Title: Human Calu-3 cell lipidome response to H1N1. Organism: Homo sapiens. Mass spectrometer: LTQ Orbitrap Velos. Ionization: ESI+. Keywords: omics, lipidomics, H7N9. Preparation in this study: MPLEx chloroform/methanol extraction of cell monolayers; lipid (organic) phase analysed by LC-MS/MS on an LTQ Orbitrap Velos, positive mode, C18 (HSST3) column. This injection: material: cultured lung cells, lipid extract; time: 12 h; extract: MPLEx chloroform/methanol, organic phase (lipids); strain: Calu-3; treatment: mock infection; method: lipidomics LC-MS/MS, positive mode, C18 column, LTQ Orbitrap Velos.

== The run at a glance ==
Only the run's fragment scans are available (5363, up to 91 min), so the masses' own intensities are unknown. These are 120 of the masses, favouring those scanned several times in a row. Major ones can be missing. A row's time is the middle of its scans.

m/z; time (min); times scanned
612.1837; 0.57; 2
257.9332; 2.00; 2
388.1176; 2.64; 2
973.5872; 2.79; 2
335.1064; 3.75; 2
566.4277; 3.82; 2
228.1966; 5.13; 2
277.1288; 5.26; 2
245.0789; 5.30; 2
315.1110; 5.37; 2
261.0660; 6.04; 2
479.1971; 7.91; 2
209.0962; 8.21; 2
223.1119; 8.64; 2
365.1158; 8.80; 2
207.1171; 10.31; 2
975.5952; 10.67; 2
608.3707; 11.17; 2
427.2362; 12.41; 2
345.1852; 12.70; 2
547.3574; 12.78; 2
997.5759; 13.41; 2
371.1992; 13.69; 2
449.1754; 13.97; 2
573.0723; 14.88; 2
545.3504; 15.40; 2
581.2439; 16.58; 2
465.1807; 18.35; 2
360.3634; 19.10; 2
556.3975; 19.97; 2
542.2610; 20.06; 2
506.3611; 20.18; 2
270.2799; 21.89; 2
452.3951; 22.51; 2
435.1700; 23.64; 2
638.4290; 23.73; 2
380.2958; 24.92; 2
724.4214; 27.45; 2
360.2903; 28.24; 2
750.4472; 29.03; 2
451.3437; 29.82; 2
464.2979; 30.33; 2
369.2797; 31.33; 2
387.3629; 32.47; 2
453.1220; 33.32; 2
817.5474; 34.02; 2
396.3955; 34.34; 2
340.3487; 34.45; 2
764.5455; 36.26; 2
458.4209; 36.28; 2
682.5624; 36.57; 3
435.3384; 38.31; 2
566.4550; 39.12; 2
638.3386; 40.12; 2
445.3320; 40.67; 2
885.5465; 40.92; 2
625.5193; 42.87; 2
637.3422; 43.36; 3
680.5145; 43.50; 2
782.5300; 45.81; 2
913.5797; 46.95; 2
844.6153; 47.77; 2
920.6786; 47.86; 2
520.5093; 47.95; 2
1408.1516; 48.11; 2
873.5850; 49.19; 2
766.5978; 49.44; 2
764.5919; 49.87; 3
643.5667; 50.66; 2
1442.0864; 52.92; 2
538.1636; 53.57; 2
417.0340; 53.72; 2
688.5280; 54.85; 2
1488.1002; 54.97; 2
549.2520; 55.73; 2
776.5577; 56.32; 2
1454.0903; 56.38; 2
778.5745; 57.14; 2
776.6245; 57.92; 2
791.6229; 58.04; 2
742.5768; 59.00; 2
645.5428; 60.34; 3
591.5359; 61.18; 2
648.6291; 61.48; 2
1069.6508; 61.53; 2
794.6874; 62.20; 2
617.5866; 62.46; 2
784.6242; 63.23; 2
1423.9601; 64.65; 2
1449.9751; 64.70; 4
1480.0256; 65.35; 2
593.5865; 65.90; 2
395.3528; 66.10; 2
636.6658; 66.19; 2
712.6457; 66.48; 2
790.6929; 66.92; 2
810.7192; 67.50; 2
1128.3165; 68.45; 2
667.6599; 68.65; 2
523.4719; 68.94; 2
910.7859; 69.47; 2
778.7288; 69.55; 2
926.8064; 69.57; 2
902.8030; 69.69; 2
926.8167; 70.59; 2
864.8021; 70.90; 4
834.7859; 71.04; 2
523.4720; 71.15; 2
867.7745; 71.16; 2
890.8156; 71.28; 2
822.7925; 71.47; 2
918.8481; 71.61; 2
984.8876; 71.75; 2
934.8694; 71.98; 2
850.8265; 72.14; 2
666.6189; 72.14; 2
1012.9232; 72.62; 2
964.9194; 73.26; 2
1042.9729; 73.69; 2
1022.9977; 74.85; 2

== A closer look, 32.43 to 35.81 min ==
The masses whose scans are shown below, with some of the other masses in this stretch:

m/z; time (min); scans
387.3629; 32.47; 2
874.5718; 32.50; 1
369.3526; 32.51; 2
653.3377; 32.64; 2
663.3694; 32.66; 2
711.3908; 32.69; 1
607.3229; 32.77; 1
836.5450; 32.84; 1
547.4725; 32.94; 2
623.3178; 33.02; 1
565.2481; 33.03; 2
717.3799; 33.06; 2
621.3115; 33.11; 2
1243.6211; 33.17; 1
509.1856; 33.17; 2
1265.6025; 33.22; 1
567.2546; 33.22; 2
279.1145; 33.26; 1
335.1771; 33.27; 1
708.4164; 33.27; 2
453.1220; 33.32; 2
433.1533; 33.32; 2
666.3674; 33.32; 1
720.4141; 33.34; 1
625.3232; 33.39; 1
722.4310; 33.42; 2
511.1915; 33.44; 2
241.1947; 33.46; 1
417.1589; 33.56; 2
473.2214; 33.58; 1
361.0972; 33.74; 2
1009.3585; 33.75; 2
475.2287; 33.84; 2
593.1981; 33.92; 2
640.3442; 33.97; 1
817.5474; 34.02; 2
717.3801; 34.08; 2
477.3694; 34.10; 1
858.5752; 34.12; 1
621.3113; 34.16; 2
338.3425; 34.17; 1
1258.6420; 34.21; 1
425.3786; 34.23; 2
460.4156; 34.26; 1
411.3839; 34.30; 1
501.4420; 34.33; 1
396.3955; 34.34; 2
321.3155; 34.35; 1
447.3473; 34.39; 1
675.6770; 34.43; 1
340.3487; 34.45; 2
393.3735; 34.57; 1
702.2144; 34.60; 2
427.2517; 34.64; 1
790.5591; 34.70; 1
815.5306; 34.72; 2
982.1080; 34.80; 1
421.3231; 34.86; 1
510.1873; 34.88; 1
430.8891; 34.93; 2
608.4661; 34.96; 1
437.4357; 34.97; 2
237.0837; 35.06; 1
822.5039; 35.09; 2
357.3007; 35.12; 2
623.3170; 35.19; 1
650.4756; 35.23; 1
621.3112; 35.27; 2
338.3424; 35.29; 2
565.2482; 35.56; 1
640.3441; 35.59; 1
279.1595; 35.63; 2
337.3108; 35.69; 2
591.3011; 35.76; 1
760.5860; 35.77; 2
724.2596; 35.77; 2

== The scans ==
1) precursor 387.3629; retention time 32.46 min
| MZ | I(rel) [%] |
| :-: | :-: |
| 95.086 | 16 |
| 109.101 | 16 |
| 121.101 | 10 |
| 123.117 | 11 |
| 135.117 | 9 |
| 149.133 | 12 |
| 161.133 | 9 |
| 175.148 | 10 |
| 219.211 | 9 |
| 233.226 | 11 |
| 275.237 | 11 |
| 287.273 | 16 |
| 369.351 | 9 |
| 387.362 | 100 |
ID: Ion formula C27H47O+; adduct and structure open. Estimated probability 1.00. Class: Steroids and steroid derivatives.
Peak assignments: 387.362 C27H47O+ (precursor); 369.351 C27H45+ (H2O lost); 287.273 C21H35+; 275.237 C19H31O+; 233.226 C17H29+; 219.211 C16H27+; 175.148 C13H19+; 161.133 C12H17+; 149.133 C11H17+; 135.117 C10H15+; 123.117 C9H15+; 121.101 C9H13+; 109.101 C8H13+; 95.086 C7H11+

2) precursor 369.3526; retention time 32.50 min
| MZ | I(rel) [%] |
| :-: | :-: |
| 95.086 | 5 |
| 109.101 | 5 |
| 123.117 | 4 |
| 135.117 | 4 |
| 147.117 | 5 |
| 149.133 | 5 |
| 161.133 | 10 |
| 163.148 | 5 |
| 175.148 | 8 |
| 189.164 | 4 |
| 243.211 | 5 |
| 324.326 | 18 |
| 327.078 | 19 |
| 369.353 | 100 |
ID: Ion formula C27H45+; adduct and structure open. Estimated probability 0.99. Class: Steroids and steroid derivatives.
Peak assignments: 369.353 C27H45+ (precursor); 243.211 C18H27+; 189.164 C14H21+; 175.148 C13H19+; 163.148 C12H19+; 161.133 C12H17+; 149.133 C11H17+; 147.117 C11H15+; 135.117 C10H15+; 123.117 C9H15+; 109.101 C8H13+; 95.086 C7H11+

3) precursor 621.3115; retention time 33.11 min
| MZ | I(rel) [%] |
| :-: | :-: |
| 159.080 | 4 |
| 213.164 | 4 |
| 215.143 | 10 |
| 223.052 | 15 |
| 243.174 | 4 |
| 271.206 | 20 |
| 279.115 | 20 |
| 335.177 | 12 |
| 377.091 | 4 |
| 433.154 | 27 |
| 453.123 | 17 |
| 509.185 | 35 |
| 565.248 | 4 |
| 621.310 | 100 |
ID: Ion C33H51O7P2+, likely [M+H]+ of C33H50O7P2; structure open. Estimated probability 0.96. Class: Benzene and substituted derivatives.
Peak assignments: 621.310 C33H51O7P2+ (precursor); 565.248 C29H43O7P2+ (C4H8 lost); 509.185 C25H35O7P2+; 453.123 C21H27O7P2+; 433.154 C19H31O7P2+; 377.091 C15H23O7P2+; 335.177 C19H28O3P+; 279.115 C15H20O3P+; 271.206 C19H27O+; 243.174 C17H23O+; 223.052 C11H12O3P+; 215.143 C15H19O+; 213.164 C16H21+; 159.080 C11H11O+

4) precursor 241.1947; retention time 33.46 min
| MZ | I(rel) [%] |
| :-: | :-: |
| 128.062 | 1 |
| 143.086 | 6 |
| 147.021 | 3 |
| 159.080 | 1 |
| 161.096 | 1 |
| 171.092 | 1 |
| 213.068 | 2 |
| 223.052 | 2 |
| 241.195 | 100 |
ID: Low-mass fragments fit 143.086 C11H11+.

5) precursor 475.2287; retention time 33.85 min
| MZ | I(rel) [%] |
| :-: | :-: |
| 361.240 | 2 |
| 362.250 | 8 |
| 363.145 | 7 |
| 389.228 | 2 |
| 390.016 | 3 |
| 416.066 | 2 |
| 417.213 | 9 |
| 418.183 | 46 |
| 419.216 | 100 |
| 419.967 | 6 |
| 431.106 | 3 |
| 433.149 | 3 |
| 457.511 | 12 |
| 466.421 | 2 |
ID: Tentative formulas, best first: C21H35N2O10+ 0.22.

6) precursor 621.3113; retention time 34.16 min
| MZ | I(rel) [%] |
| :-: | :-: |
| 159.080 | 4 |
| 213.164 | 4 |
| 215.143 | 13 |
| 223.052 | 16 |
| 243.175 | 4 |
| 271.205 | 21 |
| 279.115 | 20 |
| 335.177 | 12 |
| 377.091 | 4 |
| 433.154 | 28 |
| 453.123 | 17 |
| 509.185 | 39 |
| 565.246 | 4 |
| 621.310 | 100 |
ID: Ion C33H51O7P2+, likely [M+H]+ of C33H50O7P2; structure open. Estimated probability 0.96. Class: Benzene and substituted derivatives.
Peak assignments: 621.310 C33H51O7P2+ (precursor); 565.246 C29H43O7P2+ (C4H8 lost); 509.185 C25H35O7P2+; 453.123 C21H27O7P2+; 433.154 C19H31O7P2+; 377.091 C15H23O7P2+; 335.177 C19H28O3P+; 279.115 C15H20O3P+; 271.205 C19H27O+; 243.175 C17H23O+; 223.052 C11H12O3P+; 215.143 C15H19O+; 213.164 C16H21+; 159.080 C11H11O+

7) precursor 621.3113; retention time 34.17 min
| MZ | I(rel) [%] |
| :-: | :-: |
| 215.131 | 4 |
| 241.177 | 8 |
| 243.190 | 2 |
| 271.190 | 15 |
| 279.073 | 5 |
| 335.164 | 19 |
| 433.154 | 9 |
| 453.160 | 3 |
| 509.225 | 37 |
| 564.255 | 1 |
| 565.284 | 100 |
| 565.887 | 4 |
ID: Ion C33H51O7P2+, likely [M+H]+ of C33H50O7P2; structure open. This scan alone may not settle the call. Estimated probability 0.89.
Ranked candidates for C33H50O7P2 [M+H]+: CC(C)(C)c1ccc(OP2OCC3(CO2)COP(=O)(Oc2ccc(C(C)(C)C)cc2C(C)(C)C)OC3)c(C(C)(C)C)c1: 29%; CC(C)(C)c1ccc(OP2(=O)OCC3(CO2)COP(=O)(c2ccc(C(C)(C)C)cc2C(C)(C)C)OC3)c(C(C)(C)C)c1 (in silico): 3%; other: 68%
Peak assignments: 565.284 C30H47O6P2+ (C3H4O lost); 433.154 C19H31O7P2+; 335.164 C22H23O3+; 271.190 C15H27O4+

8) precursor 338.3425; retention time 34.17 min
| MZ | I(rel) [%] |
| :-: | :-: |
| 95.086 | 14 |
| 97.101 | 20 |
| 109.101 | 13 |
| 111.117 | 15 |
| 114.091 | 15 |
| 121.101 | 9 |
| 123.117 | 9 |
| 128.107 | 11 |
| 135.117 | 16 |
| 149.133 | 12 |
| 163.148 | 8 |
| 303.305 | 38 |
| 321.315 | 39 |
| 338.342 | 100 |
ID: Ion C22H44NO+, likely [M+H]+ of C22H43NO; structure open. Estimated probability 0.97.
Peak assignments: 338.342 C22H44NO+ (precursor); 321.315 C22H41O+ (NH3 lost); 303.305 C22H39+ (H2O + NH3 lost); 163.148 C12H19+; 149.133 C11H17+; 135.117 C10H15+; 128.107 C7H14NO+; 123.117 C9H15+; 121.101 C9H13+; 114.091 C6H12NO+; 111.117 C8H15+; 109.101 C8H13+; 97.101 C7H13+; 95.086 C7H11+

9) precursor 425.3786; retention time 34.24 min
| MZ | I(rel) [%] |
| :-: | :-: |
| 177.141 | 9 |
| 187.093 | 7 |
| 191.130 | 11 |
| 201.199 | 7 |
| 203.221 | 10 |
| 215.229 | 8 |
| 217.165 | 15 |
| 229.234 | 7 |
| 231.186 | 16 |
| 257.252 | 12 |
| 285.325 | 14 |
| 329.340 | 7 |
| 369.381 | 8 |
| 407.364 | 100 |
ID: Tentative composition C30H49O+.

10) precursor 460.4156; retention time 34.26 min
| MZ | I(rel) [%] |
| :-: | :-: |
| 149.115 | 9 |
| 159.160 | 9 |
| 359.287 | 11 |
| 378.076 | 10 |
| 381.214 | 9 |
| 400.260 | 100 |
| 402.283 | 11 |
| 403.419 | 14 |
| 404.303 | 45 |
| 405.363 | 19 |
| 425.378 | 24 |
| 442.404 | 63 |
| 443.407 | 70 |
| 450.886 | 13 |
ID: Tentative composition C30H54NO2+.

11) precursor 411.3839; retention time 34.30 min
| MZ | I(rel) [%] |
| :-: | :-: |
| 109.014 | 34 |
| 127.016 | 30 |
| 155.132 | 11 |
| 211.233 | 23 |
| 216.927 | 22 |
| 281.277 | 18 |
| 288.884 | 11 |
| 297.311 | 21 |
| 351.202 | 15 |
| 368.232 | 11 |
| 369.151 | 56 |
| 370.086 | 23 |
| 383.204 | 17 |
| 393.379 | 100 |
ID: Tentative composition C26H51O3+.

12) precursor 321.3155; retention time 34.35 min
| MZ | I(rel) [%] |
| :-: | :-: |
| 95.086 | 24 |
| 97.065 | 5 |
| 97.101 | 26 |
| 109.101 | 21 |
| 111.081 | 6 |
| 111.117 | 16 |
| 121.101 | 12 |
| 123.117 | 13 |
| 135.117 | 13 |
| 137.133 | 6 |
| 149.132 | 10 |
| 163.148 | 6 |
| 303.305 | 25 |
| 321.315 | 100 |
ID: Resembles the [M+H-H2O]+ spectrum of Lactobacillic acid (CCCCCCC1CC1CCCCCCCCCC(=O)O, m/z 279.2682); the precursor differs by +C3H6. That gives C22H41O+.
Peak assignments: 321.315 C22H41O+ (precursor); 303.305 C22H39+ (H2O lost); 163.148 C12H19+; 149.132 C11H17+; 137.133 C10H17+; 135.117 C10H15+; 123.117 C9H15+; 121.101 C9H13+; 111.117 C8H15+; 111.081 C7H11O+; 109.101 C8H13+; 97.101 C7H13+; 97.065 C6H9O+; 95.086 C7H11+

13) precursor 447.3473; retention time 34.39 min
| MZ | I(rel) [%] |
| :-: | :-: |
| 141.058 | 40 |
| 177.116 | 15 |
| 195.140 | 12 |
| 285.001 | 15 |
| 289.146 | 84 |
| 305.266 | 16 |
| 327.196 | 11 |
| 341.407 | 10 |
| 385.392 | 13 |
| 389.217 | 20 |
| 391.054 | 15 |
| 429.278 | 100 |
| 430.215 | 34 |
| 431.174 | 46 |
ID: Tentative composition C28H47O4+.

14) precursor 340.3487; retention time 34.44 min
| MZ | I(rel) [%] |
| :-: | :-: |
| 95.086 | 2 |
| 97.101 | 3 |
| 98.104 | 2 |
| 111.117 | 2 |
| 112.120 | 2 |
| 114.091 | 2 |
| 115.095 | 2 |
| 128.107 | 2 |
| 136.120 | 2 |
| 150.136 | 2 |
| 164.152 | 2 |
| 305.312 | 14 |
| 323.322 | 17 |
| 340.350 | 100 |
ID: Losses from the precursor: NH3 to 323.322, H2O + NH3 to 305.312. Low-mass fragments fit 128.107 C7H14NO+, 111.117 C8H15+, 97.101 C7H13+, 95.086 C7H11+.

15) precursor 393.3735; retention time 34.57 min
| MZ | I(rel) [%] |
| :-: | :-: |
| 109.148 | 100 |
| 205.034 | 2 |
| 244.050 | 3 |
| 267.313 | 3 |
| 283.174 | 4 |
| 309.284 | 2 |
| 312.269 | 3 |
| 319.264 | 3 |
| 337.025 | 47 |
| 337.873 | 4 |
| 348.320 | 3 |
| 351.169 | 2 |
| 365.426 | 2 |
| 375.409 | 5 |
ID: Ion formula C26H49O2+; adduct and structure open. This scan alone may not settle the call. Much of the strong signal is not assigned to this ion.

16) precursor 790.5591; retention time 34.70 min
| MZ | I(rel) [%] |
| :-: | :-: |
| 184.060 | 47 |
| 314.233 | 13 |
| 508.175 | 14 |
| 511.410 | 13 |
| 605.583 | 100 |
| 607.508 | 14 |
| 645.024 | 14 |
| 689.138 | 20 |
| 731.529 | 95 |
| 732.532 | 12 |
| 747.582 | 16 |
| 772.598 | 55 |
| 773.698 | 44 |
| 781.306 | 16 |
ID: Tentative composition C42H81NO10P+. This scan alone may not settle the call.

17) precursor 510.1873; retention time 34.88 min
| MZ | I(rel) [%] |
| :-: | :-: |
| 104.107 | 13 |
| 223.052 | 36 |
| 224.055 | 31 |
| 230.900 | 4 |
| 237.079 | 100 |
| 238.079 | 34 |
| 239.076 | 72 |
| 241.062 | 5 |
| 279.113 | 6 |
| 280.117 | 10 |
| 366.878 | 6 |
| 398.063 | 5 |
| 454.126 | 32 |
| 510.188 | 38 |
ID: Losses from the precursor: C4H8 to 454.126. Low-mass fragments fit 104.107 C5H14NO+.

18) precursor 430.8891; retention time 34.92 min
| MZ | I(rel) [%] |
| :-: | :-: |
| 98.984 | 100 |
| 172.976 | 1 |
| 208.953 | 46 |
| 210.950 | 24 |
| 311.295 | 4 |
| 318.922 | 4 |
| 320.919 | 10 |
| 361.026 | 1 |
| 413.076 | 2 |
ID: Reads as inorganic or metal-containing ion. Estimated probability 0.80.

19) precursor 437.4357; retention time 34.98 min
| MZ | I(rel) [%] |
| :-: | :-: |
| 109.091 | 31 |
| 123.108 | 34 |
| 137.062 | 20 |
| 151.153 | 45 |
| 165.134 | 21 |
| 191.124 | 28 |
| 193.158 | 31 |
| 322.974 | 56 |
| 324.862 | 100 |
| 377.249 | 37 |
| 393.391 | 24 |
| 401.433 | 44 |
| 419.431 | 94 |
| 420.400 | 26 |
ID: Ion formula C29H57O2+; adduct and structure open. This scan alone may not settle the call. Much of the strong signal is not assigned to this ion.

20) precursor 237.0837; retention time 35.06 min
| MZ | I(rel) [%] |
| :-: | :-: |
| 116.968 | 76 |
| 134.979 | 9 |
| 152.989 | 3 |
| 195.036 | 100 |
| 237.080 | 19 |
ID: Reads as inorganic or metal-containing ion. Estimated probability 0.93.

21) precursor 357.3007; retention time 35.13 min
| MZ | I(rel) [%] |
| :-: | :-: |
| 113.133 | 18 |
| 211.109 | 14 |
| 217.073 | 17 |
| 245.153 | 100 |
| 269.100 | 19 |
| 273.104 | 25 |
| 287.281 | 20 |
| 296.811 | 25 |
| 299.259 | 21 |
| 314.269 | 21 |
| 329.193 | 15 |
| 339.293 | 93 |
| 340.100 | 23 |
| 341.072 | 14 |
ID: Tentative composition C21H41O4+.

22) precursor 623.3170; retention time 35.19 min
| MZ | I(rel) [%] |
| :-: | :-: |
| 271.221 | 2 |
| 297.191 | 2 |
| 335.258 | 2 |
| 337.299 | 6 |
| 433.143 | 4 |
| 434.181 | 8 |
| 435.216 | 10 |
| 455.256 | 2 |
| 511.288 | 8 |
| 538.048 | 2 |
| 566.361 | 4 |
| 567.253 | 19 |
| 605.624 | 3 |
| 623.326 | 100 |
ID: Tentative composition C33H51O7P2+. The selected precursor is its M+2 isotope peak.

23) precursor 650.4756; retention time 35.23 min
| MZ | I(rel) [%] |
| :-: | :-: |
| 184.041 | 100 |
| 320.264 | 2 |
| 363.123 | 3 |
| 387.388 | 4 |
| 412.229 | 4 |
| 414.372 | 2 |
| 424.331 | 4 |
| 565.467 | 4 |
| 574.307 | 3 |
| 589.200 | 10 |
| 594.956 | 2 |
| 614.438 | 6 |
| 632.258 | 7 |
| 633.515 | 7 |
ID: Tentative composition C34H69NO8P+. This scan alone may not settle the call.

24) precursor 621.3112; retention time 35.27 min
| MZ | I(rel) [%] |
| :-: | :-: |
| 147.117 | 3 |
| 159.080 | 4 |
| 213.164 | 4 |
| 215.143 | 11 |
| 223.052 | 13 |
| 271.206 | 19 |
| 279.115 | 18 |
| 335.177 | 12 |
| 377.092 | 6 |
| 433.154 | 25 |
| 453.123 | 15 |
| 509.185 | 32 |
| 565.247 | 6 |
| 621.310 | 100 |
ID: Ion C33H51O7P2+, likely [M+H]+ of C33H50O7P2; structure open. Estimated probability 0.96. Class: Benzene and substituted derivatives.
Peak assignments: 621.310 C33H51O7P2+ (precursor); 565.247 C29H43O7P2+ (C4H8 lost); 509.185 C25H35O7P2+; 453.123 C21H27O7P2+; 433.154 C19H31O7P2+; 377.092 C15H23O7P2+; 335.177 C19H28O3P+; 279.115 C15H20O3P+; 271.206 C19H27O+; 223.052 C11H12O3P+; 215.143 C15H19O+; 213.164 C16H21+; 159.080 C11H11O+; 147.117 C11H15+

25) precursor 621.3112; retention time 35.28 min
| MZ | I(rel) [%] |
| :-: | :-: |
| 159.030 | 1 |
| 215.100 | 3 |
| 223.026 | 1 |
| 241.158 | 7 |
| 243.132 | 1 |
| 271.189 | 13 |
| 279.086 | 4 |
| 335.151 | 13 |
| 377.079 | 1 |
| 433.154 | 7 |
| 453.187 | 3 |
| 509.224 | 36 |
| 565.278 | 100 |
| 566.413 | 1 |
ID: Ion formula C33H51O7P2+; adduct and structure open. This scan alone may not settle the call.

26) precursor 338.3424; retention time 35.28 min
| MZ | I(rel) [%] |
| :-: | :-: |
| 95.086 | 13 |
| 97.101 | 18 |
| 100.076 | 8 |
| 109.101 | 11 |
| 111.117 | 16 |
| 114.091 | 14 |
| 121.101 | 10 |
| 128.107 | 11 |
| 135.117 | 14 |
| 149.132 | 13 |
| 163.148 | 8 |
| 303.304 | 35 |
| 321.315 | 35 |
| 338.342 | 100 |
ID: Ion C22H44NO+, likely [M+H]+ of C22H43NO; structure open. Estimated probability 0.97. Class: Fatty Acyls.
Peak assignments: 338.342 C22H44NO+ (precursor); 321.315 C22H41O+ (NH3 lost); 303.304 C22H39+ (H2O + NH3 lost); 163.148 C12H19+; 149.132 C11H17+; 135.117 C10H15+; 128.107 C7H14NO+; 121.101 C9H13+; 114.091 C6H12NO+; 111.117 C8H15+; 109.101 C8H13+; 100.076 C5H10NO+; 97.101 C7H13+; 95.086 C7H11+

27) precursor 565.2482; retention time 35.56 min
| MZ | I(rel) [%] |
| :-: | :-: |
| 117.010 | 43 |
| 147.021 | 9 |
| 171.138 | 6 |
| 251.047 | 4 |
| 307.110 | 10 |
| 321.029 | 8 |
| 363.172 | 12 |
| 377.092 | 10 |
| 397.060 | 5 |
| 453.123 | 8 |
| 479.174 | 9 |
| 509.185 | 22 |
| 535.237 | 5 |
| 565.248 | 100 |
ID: Losses from the precursor: CH2O to 535.237, C4H8 to 509.185. Low-mass fragments fit 171.138 C10H19O2+.

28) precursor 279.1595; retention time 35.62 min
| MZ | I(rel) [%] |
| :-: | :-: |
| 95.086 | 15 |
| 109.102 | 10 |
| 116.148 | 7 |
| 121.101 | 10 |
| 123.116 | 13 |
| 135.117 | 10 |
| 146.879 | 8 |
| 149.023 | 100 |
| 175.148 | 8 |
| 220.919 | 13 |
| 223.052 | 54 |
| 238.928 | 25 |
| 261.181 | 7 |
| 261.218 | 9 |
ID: Ion C16H23O4+, likely [M+H]+ of C16H22O4; structure open. Estimated probability 0.83.
Peak assignments: 175.148 C13H19+; 149.023 C8H5O3+; 135.117 C10H15+; 123.116 C9H15+; 121.101 C9H13+; 109.102 C8H13+; 95.086 C7H11+

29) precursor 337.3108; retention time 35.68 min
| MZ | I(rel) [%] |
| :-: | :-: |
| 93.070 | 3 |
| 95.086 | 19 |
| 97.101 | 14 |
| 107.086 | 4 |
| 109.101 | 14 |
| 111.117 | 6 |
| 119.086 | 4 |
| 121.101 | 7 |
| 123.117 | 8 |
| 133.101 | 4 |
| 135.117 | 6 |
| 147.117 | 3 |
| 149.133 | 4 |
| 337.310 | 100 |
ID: Ion C22H41O2+, likely [M+H]+ of C22H40O2; structure open. Estimated probability 0.74.
Peak assignments: 337.310 C22H41O2+ (precursor); 149.133 C11H17+; 147.117 C11H15+; 135.117 C10H15+; 133.101 C10H13+; 123.117 C9H15+; 121.101 C9H13+; 119.086 C9H11+; 111.117 C8H15+; 109.101 C8H13+; 107.086 C8H11+; 97.101 C7H13+; 95.086 C7H11+; 93.070 C7H9+

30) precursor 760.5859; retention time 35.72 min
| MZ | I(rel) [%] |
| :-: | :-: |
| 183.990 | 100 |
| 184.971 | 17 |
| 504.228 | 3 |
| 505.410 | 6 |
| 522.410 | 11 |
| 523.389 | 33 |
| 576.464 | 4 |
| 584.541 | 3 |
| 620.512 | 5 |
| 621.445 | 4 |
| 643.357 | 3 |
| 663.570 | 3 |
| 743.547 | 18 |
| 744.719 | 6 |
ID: Tentative composition C42H83NO8P+. This scan alone may not settle the call. Much of the strong signal is not assigned to this ion.

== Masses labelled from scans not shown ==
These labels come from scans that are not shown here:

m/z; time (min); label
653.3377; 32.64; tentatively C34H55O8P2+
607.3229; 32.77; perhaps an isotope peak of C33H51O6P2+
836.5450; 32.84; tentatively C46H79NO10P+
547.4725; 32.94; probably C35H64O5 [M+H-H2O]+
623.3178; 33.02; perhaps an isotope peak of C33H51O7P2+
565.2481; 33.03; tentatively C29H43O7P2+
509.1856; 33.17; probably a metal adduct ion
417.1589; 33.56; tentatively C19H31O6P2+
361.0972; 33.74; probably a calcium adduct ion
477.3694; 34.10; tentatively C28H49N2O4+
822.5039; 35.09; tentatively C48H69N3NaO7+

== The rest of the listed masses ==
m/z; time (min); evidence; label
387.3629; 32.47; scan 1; C27H47O+
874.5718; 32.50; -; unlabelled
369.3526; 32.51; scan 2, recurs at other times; C27H45+ (perhaps background, or a peak's tail)
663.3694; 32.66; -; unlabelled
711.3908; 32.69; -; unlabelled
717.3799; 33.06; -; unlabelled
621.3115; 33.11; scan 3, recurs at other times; probably C33H50O7P2 [M+H]+ (perhaps background, or a peak's tail)
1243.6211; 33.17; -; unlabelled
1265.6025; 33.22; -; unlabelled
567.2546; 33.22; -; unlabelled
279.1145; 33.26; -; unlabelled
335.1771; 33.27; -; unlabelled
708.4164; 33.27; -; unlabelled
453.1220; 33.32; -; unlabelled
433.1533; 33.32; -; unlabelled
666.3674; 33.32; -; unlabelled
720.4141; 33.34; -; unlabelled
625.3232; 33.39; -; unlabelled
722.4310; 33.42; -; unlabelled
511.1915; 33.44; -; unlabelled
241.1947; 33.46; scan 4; unlabelled
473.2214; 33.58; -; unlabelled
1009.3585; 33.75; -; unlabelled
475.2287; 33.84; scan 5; unlabelled
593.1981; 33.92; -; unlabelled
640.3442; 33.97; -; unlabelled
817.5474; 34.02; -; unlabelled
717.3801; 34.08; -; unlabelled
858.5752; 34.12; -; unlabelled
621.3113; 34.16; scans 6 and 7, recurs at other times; probably C33H50O7P2 [M+H]+ (perhaps background, or a peak's tail)
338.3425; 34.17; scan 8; probably C22H43NO [M+H]+
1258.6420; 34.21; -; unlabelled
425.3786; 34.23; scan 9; tentatively C30H49O+
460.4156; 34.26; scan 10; tentatively C30H54NO2+
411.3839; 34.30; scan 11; tentatively C26H51O3+
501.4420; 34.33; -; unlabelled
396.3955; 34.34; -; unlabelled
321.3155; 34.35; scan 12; C22H41O+
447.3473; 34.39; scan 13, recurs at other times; tentatively C28H47O4+ (perhaps background, or a peak's tail)
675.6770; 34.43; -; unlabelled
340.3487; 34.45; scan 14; unlabelled
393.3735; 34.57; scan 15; probably C26H49O2+ (the spectrum may be mixed)
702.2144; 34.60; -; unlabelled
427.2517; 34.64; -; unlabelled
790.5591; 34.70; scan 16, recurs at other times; tentatively C42H81NO10P+ (perhaps background, or a peak's tail)
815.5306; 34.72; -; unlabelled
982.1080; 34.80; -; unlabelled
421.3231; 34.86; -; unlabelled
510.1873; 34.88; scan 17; unlabelled
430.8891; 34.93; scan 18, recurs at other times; probably an inorganic or metal-containing ion (perhaps background, or a peak's tail)
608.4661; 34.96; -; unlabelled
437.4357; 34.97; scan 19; probably C29H57O2+ (the spectrum may be mixed)
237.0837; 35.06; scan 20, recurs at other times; probably an inorganic or metal-containing ion (perhaps background, or a peak's tail)
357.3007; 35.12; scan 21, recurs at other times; tentatively C21H41O4+ (perhaps background, or a peak's tail)
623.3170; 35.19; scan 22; perhaps an isotope peak of C33H51O7P2+
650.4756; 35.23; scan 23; tentatively C34H69NO8P+
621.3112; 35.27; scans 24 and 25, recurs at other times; probably C33H50O7P2 [M+H]+ (perhaps background, or a peak's tail)
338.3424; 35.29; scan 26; probably C22H43NO [M+H]+
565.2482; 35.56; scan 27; unlabelled
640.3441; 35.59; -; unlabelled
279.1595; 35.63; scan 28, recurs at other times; probably C16H22O4 [M+H]+ (perhaps background, or a peak's tail)
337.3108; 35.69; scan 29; probably C22H40O2 [M+H]+
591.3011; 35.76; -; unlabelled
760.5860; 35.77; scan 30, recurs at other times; tentatively C42H83NO8P+ (the spectrum may be mixed) (perhaps background, or a peak's tail)
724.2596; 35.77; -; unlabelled